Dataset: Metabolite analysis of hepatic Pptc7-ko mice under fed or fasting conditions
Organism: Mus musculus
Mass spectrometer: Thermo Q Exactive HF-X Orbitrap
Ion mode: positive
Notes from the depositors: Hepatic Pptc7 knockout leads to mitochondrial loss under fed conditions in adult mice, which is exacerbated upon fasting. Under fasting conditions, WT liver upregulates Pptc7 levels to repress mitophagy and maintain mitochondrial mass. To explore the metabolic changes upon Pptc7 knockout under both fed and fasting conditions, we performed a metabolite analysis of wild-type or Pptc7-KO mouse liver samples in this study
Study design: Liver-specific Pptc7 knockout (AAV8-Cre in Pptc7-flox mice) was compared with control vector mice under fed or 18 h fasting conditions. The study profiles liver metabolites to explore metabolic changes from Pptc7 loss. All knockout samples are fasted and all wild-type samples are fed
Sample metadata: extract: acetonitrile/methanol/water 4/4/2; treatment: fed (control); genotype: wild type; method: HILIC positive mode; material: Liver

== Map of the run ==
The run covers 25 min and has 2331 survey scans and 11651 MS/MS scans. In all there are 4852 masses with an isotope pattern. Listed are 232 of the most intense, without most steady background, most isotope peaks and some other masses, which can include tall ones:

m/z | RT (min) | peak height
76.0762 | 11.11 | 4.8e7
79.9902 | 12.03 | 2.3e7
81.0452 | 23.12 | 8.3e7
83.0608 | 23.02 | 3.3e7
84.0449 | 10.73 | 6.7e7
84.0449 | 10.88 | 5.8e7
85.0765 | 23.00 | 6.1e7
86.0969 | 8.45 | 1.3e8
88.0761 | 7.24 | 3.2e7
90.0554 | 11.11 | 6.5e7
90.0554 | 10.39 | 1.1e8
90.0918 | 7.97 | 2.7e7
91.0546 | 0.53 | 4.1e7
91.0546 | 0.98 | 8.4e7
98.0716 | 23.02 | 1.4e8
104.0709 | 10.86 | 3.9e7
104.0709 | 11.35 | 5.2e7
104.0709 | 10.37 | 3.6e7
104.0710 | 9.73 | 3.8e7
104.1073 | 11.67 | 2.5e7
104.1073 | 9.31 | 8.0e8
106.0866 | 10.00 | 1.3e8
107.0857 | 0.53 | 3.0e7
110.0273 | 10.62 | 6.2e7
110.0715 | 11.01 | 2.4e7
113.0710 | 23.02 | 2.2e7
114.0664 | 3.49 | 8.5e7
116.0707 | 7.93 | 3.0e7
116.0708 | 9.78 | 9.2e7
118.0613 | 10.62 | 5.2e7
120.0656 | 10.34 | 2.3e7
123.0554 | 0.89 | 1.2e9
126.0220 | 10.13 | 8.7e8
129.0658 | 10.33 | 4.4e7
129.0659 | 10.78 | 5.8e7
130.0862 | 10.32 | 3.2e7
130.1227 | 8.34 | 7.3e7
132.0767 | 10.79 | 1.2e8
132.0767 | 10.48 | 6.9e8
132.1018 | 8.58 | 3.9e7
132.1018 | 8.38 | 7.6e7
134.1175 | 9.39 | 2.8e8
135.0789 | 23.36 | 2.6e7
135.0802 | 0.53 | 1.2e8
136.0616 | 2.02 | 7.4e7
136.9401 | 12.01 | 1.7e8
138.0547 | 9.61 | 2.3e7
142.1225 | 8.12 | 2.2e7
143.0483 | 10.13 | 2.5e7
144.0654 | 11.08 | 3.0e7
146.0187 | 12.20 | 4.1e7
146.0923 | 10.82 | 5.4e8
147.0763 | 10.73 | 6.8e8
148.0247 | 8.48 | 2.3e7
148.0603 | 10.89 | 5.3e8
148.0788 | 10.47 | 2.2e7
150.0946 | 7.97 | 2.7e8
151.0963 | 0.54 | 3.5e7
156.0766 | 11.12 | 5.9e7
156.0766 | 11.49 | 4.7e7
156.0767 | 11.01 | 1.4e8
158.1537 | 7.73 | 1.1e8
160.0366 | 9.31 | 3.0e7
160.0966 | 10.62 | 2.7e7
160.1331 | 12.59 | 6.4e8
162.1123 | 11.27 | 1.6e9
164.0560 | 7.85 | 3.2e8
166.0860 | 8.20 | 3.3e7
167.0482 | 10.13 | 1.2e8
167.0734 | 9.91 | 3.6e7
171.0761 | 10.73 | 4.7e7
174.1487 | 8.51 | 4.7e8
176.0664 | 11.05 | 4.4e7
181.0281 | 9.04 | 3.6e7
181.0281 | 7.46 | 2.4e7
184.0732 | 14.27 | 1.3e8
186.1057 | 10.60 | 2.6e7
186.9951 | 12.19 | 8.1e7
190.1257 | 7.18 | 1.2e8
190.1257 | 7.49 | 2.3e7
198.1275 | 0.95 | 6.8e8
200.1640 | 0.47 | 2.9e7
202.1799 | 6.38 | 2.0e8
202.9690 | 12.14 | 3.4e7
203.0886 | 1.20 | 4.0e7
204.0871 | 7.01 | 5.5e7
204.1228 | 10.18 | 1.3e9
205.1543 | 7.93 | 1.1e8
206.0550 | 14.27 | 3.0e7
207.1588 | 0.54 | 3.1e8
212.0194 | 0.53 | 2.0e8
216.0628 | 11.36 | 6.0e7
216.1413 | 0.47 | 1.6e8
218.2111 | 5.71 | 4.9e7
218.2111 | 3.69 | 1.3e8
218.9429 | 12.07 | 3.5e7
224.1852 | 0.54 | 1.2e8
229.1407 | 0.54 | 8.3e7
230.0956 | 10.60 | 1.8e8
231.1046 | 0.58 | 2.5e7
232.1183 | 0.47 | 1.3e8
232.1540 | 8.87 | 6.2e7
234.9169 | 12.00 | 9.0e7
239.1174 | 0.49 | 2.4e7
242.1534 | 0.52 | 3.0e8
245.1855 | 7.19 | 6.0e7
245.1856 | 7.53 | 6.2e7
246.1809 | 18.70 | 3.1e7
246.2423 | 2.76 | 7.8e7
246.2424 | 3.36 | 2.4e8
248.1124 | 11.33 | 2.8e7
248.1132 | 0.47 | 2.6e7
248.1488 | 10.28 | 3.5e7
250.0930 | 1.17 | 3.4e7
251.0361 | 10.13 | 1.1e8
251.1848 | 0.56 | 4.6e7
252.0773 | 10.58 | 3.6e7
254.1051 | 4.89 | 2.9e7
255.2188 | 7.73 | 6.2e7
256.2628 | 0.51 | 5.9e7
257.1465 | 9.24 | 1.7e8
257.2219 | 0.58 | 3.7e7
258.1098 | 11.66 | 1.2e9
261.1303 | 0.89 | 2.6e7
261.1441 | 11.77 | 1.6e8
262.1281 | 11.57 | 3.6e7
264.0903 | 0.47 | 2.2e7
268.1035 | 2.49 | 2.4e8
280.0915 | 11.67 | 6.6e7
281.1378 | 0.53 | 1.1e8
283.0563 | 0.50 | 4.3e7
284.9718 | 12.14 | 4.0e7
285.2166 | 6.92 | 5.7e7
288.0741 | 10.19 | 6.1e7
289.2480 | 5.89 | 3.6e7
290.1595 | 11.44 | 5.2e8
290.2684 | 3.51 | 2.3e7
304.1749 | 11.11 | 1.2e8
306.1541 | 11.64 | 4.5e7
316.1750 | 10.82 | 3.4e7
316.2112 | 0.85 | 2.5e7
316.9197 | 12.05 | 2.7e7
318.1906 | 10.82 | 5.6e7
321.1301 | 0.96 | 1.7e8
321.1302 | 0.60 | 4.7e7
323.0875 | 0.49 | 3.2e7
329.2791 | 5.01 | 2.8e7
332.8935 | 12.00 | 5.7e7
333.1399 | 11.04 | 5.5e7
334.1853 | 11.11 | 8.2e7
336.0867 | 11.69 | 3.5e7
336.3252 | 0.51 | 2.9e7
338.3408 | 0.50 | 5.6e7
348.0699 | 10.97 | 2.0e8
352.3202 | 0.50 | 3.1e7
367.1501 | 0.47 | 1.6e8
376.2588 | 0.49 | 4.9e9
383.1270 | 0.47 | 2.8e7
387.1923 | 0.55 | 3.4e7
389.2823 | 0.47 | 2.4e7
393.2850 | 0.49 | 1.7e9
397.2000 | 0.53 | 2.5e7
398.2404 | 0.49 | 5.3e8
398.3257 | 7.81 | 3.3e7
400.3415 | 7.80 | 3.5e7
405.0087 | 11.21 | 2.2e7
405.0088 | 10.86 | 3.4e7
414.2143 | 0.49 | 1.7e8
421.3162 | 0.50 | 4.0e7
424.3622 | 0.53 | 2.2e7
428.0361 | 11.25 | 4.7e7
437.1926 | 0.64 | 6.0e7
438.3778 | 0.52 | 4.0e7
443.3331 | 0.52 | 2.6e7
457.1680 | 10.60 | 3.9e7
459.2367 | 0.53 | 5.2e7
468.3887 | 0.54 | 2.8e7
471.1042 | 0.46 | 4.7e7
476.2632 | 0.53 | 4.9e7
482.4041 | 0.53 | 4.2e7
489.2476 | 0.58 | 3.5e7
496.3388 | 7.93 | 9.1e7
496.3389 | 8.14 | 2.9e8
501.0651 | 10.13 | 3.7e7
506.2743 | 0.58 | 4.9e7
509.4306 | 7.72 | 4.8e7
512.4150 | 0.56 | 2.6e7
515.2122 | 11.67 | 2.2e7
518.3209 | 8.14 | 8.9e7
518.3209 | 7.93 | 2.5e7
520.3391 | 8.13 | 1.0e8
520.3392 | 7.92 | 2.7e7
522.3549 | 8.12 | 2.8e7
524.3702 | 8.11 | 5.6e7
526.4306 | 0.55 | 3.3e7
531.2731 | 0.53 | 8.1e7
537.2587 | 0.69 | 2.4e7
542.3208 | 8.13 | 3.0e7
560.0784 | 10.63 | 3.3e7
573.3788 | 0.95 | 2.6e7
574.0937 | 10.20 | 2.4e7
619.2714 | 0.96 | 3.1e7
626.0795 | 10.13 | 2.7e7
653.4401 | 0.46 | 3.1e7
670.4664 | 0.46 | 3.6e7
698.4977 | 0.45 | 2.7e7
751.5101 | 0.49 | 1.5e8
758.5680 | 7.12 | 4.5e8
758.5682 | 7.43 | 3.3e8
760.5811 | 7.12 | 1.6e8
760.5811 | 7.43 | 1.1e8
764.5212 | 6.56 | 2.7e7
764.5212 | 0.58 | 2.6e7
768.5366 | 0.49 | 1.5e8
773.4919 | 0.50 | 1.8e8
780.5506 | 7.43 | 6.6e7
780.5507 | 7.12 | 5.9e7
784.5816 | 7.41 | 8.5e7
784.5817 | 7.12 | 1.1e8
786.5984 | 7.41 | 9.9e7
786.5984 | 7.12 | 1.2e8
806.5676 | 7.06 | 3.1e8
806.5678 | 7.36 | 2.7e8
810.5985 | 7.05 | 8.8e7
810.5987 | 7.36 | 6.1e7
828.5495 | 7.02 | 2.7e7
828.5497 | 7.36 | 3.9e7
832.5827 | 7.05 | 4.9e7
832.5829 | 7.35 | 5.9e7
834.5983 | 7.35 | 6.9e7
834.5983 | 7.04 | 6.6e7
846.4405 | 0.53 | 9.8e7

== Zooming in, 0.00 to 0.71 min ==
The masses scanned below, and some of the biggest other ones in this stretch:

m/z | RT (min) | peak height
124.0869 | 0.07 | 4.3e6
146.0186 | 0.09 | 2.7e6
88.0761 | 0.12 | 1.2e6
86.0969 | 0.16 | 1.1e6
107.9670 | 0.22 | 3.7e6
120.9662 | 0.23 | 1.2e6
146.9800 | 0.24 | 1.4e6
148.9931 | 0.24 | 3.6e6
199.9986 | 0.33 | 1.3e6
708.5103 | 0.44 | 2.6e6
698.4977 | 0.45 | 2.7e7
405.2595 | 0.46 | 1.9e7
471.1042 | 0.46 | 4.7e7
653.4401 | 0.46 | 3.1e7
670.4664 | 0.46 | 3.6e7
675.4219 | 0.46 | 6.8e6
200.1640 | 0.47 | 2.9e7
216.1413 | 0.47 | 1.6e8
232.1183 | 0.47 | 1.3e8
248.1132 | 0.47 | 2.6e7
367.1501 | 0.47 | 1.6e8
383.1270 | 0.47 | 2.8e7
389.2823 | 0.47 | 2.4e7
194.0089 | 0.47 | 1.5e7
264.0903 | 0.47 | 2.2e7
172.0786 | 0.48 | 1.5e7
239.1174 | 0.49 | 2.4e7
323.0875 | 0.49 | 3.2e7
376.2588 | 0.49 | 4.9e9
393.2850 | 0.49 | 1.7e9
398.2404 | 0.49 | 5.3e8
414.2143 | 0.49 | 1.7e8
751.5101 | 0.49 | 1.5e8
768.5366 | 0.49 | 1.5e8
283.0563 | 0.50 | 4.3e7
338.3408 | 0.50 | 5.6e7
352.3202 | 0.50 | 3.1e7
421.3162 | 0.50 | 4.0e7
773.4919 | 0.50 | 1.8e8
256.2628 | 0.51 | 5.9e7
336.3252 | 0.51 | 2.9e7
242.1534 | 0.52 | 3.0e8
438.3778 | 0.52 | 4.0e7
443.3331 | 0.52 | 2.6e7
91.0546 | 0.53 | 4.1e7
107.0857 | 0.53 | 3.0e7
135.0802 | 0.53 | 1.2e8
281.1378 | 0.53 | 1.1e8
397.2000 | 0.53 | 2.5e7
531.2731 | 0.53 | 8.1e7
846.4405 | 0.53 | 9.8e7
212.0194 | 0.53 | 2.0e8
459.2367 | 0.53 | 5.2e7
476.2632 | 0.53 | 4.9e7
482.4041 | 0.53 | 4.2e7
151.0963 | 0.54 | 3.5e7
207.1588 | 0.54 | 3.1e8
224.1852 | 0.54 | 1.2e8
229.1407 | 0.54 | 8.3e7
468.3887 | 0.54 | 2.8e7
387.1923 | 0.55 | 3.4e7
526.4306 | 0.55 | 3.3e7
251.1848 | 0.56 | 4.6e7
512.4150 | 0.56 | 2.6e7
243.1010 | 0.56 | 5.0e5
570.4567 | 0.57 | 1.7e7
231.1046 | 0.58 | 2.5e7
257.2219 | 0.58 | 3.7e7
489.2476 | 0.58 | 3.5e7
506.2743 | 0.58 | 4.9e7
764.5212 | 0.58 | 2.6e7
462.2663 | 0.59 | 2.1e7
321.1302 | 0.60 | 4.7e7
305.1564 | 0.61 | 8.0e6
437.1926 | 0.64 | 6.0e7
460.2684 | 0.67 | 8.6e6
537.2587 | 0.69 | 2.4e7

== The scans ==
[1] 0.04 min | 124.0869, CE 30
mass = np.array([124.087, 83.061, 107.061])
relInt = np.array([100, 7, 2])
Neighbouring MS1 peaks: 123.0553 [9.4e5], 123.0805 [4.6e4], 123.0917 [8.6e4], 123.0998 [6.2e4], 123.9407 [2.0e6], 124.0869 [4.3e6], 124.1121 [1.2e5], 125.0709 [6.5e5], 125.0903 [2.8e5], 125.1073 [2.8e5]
Mass differences fit NH3 to 107.061. The ion is C6H10N3+. A better scan would help confirm this.

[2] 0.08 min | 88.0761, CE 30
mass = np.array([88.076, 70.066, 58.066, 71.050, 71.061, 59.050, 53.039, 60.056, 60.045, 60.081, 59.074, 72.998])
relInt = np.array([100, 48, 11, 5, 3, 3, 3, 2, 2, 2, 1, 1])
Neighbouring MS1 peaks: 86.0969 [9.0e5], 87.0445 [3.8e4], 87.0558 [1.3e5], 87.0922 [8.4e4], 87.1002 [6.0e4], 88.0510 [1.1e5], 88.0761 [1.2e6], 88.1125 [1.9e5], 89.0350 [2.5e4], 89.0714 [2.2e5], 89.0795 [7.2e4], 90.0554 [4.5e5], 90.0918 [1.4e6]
Mass differences fit NH3 to 71.050, H2O to 70.066, CH2O to 58.066. Likely formula C4H9NO ([M+H]+, ion C4H10NO+).
Possible structures for C4H9NO [M+H]+ (probability): 2-methylazetidin-2-ol, CC1(O)CCN1, p=0.04; 3-aminobut-3-en-2-ol, C=C(N)C(C)O, p=0.04; 1-imino-2-methylpropan-2-ol, CC(C)(O)C=N, p=0.03; none of these, p=0.89

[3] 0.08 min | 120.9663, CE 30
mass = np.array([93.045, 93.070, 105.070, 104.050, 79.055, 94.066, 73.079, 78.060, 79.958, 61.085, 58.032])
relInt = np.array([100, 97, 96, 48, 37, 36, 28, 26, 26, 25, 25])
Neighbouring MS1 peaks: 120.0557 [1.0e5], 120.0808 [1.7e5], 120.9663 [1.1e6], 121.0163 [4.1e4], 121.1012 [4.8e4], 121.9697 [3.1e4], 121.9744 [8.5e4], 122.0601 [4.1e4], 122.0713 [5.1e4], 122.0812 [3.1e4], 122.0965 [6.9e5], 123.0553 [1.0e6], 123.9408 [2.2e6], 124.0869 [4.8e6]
No confident formula. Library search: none.

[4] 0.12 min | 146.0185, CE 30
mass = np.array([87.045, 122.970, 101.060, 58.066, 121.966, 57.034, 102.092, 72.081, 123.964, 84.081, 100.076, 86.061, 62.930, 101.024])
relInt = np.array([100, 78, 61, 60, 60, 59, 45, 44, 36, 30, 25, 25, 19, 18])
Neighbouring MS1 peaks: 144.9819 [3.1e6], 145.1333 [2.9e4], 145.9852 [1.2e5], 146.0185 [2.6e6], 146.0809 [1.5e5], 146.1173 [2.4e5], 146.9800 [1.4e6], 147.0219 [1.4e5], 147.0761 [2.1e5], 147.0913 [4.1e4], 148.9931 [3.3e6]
No confident formula. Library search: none.

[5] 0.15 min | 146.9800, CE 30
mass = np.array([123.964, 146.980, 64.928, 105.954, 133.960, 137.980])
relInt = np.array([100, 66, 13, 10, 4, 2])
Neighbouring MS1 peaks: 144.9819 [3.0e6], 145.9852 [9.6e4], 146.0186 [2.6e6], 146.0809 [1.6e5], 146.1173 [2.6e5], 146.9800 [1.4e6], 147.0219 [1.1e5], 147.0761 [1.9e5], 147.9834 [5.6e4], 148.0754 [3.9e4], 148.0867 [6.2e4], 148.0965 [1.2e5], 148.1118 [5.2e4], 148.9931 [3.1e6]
Reads as magnesium adduct ion (MgC2H4N2O2Cl+).

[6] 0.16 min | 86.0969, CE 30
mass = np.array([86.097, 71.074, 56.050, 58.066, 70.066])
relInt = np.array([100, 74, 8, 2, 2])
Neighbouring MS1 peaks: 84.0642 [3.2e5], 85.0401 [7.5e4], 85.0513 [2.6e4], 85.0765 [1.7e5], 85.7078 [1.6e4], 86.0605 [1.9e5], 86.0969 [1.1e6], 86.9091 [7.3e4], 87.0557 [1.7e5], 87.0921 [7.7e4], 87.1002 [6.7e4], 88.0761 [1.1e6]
Tentative composition C5H12N+.
Possible structures (probability): n,n,n-trimethylethenaminium, C=C[N+](C)(C)C as [M]+, p=0.17; diethyl(methanidylidene)azanium, [CH-]=[N+](CC)CC as [M+H]+, p=0.07; N-ethenyl-N-methylethanamine, C=CN(C)CC as [M+H]+, p=0.03; none of these, p=0.73

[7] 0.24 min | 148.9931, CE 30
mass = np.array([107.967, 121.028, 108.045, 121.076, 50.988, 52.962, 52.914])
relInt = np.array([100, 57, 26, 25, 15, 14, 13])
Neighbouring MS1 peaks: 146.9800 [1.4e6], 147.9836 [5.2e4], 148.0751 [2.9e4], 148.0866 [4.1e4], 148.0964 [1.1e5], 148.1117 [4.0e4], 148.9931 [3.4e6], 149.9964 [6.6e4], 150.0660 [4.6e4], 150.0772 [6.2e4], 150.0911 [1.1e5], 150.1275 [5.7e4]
No confident formula. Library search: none.

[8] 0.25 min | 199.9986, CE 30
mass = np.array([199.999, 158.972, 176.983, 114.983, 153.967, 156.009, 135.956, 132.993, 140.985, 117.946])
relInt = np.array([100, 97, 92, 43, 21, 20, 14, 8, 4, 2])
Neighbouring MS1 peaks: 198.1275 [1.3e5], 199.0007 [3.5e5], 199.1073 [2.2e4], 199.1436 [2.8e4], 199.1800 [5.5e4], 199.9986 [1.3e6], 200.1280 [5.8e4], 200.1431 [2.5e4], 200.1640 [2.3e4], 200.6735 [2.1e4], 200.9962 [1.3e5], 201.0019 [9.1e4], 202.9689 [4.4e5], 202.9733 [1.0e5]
Likely inorganic or metal-containing ion.

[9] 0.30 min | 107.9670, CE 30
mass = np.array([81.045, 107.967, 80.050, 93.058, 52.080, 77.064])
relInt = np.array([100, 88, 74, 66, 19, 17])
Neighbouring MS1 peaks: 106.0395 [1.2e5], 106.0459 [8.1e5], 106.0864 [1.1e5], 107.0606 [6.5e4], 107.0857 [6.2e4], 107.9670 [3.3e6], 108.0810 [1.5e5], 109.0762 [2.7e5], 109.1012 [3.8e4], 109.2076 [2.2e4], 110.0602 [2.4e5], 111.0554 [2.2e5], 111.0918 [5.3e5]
No confident formula. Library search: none.

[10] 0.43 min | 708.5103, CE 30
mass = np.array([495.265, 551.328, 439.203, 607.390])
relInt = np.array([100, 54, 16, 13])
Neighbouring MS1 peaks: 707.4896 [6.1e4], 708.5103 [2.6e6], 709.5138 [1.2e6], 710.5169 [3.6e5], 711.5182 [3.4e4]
Formula candidates: C44H71NO4P+ 0.34. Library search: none.

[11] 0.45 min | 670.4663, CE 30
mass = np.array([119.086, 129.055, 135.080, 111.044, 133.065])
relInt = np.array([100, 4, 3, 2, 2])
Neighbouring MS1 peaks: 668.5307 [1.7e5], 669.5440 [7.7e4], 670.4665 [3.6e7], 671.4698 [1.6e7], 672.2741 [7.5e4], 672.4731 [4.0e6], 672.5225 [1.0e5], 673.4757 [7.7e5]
Tentative composition C40H64NO7+.

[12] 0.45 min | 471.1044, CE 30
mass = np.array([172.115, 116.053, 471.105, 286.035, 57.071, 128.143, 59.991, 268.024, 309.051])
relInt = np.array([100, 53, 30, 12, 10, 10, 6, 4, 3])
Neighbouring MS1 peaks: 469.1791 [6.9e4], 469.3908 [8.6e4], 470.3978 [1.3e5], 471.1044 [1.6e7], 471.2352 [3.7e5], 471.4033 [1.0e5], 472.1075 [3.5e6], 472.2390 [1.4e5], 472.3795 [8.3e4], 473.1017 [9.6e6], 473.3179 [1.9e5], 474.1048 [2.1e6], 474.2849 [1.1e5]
Reads as aluminium adduct ion (AlC17H25O12Na+).

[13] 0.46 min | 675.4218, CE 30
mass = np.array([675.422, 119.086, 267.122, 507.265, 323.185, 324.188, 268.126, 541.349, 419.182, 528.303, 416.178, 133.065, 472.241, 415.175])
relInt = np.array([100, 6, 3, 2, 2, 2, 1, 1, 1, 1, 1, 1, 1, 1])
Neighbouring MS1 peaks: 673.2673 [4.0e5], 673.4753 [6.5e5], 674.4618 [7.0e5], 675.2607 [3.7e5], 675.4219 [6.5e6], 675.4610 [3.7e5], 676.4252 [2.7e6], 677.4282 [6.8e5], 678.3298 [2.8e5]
Comes out with scan 11, and together they fit one molecule, C40H60O7, as [M+NH4]+ there and [M+Na]+ here. So this ion is probably C40H60NaO7+.

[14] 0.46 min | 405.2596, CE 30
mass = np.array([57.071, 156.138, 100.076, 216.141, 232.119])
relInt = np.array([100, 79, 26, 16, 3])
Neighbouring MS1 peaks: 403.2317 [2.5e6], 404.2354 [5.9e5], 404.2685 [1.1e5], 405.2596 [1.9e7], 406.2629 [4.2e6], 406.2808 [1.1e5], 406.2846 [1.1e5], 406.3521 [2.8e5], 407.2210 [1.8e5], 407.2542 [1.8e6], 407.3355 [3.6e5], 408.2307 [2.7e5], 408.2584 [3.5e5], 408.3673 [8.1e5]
By mass alone: 156.138 C9H18NO+, 100.076 C5H10NO+. No confident formula. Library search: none.

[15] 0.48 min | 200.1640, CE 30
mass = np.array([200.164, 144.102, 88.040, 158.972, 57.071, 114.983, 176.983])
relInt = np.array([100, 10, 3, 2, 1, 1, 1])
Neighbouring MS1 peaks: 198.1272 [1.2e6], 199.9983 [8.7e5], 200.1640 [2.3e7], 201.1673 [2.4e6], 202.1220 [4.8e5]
Mass differences fit C4H8 to 144.102. By mass alone: 144.102 C7H14NO2+, 88.040 C3H6NO2+. Formula candidates: C11H22NO2+ 0.76. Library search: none.

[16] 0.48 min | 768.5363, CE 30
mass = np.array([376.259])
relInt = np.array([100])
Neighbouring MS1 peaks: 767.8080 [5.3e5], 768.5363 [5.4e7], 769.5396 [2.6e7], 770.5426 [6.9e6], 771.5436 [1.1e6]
Tentative composition C42H70N7O6+. Another ion of the same compound would help confirm this.

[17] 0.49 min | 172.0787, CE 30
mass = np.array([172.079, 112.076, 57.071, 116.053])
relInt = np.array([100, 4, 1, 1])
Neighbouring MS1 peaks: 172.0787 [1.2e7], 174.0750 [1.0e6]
Likely formula C8H13NOS ([M+H]+, ion C8H14NOS+).

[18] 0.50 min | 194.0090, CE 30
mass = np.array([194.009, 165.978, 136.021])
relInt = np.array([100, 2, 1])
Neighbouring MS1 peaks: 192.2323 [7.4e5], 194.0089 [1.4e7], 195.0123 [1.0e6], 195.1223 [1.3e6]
Mass differences fit C2H4 to 165.978. The ion is C9H8NS2+. Another ion of the same compound would help confirm this.

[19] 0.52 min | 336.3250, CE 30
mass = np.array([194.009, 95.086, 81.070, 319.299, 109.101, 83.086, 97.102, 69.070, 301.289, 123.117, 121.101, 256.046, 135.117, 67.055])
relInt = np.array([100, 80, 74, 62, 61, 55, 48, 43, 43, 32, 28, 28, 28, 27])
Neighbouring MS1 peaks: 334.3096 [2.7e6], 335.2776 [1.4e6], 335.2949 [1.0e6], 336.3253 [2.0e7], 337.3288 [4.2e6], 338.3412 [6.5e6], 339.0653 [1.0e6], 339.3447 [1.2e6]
Mass differences fit NH3 to 319.299, H2O + NH3 to 301.289. The ion is C22H42NO+.

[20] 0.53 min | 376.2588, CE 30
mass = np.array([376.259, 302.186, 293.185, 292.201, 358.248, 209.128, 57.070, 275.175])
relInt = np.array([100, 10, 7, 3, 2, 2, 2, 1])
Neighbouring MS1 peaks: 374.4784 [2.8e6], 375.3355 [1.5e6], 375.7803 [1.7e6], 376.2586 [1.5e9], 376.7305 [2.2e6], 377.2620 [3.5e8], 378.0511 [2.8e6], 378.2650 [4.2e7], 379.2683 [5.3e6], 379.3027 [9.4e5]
Likely CC(C)(C)C(=O)Nc1cc(NC(=O)C(C)(C)C)cc(NC(=O)C(C)(C)C)c1 (C21H33N3O3, [M+H]+).
Possible structures for C21H33N3O3 [M+H]+ (probability): CC(C)(C)C(=O)Nc1cc(NC(=O)C(C)(C)C)cc(NC(=O)C(C)(C)C)c1, p=0.76; none of these, p=0.24

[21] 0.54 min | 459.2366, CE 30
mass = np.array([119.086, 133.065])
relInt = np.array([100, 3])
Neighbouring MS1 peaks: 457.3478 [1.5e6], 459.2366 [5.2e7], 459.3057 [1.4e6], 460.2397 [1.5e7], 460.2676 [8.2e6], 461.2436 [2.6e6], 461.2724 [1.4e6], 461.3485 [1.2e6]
The ion is C26H35O7+.

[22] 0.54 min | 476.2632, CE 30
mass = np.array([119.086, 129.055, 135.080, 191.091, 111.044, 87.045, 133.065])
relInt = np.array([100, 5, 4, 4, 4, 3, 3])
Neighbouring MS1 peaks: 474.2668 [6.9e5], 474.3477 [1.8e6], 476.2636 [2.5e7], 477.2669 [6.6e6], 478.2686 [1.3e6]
Tentative composition C26H38NO7+.

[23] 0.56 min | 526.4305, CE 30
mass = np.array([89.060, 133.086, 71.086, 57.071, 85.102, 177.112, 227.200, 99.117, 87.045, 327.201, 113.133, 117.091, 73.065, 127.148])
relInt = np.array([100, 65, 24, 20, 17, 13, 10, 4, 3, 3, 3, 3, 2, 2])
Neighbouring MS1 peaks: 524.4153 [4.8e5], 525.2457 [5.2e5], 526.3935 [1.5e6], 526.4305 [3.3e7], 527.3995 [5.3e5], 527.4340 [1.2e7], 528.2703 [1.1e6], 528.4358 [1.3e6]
Tentatively CCCCCCCCCCCCCOCCOCCOCCOCCOCCOCCOCCO or a related isomer (C27H56O8, [M+NH4]+).

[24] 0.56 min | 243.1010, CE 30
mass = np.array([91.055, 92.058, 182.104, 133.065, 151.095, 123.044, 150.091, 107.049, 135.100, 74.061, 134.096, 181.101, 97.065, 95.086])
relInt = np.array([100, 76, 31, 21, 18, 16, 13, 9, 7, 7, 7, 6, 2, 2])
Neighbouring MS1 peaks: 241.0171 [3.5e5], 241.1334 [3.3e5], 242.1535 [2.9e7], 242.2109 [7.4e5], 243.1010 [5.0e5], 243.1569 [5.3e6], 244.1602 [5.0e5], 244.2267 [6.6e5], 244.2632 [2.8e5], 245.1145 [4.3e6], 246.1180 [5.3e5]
Tentative composition C15H15O3+. The spectrum may be mixed.

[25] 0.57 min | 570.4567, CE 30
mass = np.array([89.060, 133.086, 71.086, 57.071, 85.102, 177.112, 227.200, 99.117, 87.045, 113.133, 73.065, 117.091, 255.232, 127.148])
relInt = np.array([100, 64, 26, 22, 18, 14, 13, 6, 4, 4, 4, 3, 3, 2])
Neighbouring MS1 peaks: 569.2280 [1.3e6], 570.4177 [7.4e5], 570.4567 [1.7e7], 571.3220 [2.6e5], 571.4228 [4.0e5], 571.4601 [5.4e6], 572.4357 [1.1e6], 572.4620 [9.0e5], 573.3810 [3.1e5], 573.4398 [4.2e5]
Tentatively CCCCCCCCCCCCCOCCOCCOCCOCCOCCOCCOCCOCCO or a related isomer (C29H60O9, [M+NH4]+).
Possible structures for C29H60O9 [M+NH4]+ (probability): CCCCCCCCCCCCCOCCOCCOCCOCCOCCOCCOCCOCCO, p=0.41; CC(C)CCCCCCCCCCOCCOCCOCCOCCOCCOCCOCCOCCO, p=0.10; none of these, p=0.49

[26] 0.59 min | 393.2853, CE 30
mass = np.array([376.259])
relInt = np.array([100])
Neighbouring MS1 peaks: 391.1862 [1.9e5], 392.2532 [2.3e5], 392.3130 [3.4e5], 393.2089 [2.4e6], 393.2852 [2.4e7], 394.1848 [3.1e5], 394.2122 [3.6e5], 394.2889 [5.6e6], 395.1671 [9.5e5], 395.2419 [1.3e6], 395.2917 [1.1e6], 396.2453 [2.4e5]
Elutes with scan 20, and together they fit one molecule, C21H33N3O3, as [M+H]+ there and [M+NH4]+ here. Mass differences fit NH3 to 376.259. Tentatively CC(C)(C)C(=O)Nc1cc(NC(=O)C(C)(C)C)cc(NC(=O)C(C)(C)C)c1 (C21H33N3O3, [M+NH4]+). Another ion of the same compound would help confirm this.

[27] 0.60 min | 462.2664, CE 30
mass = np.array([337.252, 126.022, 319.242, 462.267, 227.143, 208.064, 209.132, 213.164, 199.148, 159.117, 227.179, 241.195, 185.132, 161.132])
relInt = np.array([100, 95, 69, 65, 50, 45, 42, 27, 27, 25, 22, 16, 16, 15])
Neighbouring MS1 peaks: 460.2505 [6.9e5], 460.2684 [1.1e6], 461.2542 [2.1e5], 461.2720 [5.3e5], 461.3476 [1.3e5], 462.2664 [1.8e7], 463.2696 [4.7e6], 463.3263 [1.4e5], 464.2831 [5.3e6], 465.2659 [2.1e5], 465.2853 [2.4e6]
Tentative composition C26H40NO4S+.

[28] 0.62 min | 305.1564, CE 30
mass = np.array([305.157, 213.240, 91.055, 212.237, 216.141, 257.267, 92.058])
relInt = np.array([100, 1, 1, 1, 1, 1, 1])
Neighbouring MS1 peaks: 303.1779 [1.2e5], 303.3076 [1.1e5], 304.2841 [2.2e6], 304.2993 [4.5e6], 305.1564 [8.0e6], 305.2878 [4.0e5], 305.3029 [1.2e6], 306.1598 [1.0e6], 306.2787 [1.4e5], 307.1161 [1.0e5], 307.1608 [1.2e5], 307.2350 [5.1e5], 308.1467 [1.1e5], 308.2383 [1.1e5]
The ion is C12H26NaO7+. Another ion of the same compound would help confirm this.

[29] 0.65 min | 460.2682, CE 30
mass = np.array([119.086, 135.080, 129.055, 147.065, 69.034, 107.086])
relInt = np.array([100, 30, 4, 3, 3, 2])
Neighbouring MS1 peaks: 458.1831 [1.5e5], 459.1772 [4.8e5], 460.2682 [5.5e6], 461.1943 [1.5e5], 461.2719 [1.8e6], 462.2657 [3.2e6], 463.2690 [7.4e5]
By mass alone: 135.080 C9H11O+, 119.086 C9H11+. Formula candidates: C26H38NO6+ 0.74. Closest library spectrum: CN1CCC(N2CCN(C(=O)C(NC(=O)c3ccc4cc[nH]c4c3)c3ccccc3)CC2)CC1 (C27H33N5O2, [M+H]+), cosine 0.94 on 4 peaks; too weak to name it.

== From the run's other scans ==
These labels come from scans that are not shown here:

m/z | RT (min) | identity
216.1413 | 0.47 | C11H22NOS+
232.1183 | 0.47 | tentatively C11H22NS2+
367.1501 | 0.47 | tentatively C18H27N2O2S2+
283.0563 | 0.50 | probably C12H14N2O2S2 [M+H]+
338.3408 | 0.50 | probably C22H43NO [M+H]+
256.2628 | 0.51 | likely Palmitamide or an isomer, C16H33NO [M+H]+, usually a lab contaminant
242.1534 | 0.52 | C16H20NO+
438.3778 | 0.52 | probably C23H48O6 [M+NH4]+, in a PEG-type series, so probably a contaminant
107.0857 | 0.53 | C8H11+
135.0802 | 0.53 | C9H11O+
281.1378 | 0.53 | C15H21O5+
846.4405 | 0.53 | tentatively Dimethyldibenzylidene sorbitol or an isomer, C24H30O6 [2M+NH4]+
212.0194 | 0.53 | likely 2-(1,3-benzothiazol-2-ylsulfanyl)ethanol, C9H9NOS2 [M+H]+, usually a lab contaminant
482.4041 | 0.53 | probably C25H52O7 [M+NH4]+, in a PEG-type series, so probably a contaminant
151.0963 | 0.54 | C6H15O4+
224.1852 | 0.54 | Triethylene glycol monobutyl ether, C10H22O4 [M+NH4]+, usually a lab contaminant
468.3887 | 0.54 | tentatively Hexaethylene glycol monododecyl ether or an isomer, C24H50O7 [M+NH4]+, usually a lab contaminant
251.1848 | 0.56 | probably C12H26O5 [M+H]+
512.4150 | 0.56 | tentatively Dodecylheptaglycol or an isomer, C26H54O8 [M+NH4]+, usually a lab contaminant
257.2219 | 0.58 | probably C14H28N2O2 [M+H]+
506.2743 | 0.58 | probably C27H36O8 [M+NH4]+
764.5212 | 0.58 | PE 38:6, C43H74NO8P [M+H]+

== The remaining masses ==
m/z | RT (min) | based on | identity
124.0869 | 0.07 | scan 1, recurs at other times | probably C6H10N3+ (perhaps background, or a peak's tail)
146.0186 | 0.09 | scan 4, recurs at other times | not assigned (perhaps background, or a peak's tail)
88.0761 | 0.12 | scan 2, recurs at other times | probably C4H9NO [M+H]+ (perhaps background, or a peak's tail)
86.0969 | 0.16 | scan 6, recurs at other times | tentatively C5H12N+ (perhaps background, or a peak's tail)
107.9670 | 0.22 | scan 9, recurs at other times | not assigned (perhaps background, or a peak's tail)
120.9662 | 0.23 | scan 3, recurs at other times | not assigned (perhaps background, or a peak's tail)
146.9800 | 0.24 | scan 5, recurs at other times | probably a magnesium adduct ion (perhaps background, or a peak's tail)
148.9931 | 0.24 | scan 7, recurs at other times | not assigned (perhaps background, or a peak's tail)
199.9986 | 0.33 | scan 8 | probably an inorganic or metal-containing ion
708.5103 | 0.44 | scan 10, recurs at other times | not assigned (perhaps background, or a peak's tail)
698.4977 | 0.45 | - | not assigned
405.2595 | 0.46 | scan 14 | not assigned
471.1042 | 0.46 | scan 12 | probably an aluminium adduct ion
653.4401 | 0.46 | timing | probably [M+H]+ of the molecule that gives 670.4664 (tentatively C40H60O7)
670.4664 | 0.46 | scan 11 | tentatively C40H64NO7+, which with 653.4401 and 675.4219 fits [M+NH4]+ of C40H60O7
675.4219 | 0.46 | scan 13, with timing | probably [M+Na]+ of the molecule that gives 670.4664 (tentatively C40H60O7)
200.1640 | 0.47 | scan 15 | not assigned
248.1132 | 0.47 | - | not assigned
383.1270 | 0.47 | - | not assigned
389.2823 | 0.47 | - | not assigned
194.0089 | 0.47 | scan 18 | probably C9H8NS2+
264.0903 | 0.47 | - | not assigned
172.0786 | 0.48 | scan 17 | probably C8H13NOS [M+H]+
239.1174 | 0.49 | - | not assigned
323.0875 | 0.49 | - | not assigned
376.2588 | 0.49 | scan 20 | likely CC(C)(C)C(=O)Nc1cc(NC(=O)C(C)(C)C)cc(NC(=O)C(C)(C)C)c1, C21H33N3O3 [M+H]+, usually a lab contaminant
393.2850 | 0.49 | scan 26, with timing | probably [M+NH4]+ of the molecule that gives 376.2588 (C21H33N3O3), usually a lab contaminant
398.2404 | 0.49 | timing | probably [M+Na]+ of the molecule that gives 376.2588 (C21H33N3O3), usually a lab contaminant
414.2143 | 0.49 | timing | probably [M+K]+ of the molecule that gives 376.2588 (C21H33N3O3), usually a lab contaminant
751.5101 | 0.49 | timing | probably [2M+H]+ of the molecule that gives 376.2588 (C21H33N3O3), usually a lab contaminant
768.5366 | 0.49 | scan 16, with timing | probably [2M+NH4]+ of the molecule that gives 376.2588 (C21H33N3O3), usually a lab contaminant
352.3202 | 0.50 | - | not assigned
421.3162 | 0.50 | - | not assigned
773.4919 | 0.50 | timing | probably [2M+Na]+ of the molecule that gives 376.2588 (C21H33N3O3), usually a lab contaminant
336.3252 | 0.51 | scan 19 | C22H42NO+
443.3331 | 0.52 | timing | probably [M+Na]+ of the molecule that gives 438.3778 (C23H48O6), in a PEG-type series, so probably a contaminant
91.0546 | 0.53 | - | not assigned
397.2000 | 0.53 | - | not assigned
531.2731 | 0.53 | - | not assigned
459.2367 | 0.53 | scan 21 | C26H35O7+
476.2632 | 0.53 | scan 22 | tentatively C26H38NO7+
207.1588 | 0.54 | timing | probably [M+H]+ of the molecule that gives 224.1852 (Triethylene glycol monobutyl ether), usually a lab contaminant
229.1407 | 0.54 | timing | probably [M+Na]+ of the molecule that gives 224.1852 (Triethylene glycol monobutyl ether), usually a lab contaminant
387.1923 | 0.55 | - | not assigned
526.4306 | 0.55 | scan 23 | tentatively CCCCCCCCCCCCCOCCOCCOCCOCCOCCOCCOCCO or an isomer, C27H56O8 [M+NH4]+, usually a lab contaminant
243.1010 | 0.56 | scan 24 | tentatively C15H15O3+ (the spectrum may be mixed)
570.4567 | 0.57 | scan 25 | tentatively CCCCCCCCCCCCCOCCOCCOCCOCCOCCOCCOCCOCCO or an isomer, C29H60O9 [M+NH4]+, usually a lab contaminant
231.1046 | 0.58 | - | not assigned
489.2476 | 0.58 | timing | probably [M+H]+ of the molecule that gives 506.2743 (C27H36O8)
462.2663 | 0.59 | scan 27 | tentatively C26H40NO4S+
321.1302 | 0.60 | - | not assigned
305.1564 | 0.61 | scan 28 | probably C12H26NaO7+, in a PEG-type series, so probably a contaminant
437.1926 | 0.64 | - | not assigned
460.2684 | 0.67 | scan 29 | not assigned
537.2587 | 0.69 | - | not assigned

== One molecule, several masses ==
- At 0.46 min, 3 masses probably come from one molecule, C40H60O7: 670.4664 [M+NH4]+, 653.4401 [M+H]+ and 675.4219 [M+Na]+.
- At 0.49 min, 7 masses probably come from one molecule, likely CC(C)(C)C(=O)Nc1cc(NC(=O)C(C)(C)C)cc(NC(=O)C(C)(C)C)c1 (C21H33N3O3), usually a lab contaminant: 376.2588 [M+H]+, 398.2404 [M+Na]+, 393.2850 [M+NH4]+, 414.2143 [M+K]+, 751.5101 [2M+H]+, 773.4919 [2M+Na]+ and 768.5366 [2M+NH4]+.
- At 0.52 min, 2 masses probably come from one molecule, C23H48O6, in a PEG-type series, so probably a contaminant: 438.3778 [M+NH4]+ and 443.3331 [M+Na]+.
- At 0.54 min, 3 masses probably come from one molecule, Triethylene glycol monobutyl ether (C10H22O4), usually a lab contaminant: 224.1852 [M+NH4]+, 207.1588 [M+H]+ and 229.1407 [M+Na]+.
- At 0.58 min, 2 masses probably come from one molecule, C27H36O8: 506.2743 [M+NH4]+ and 489.2476 [M+H]+.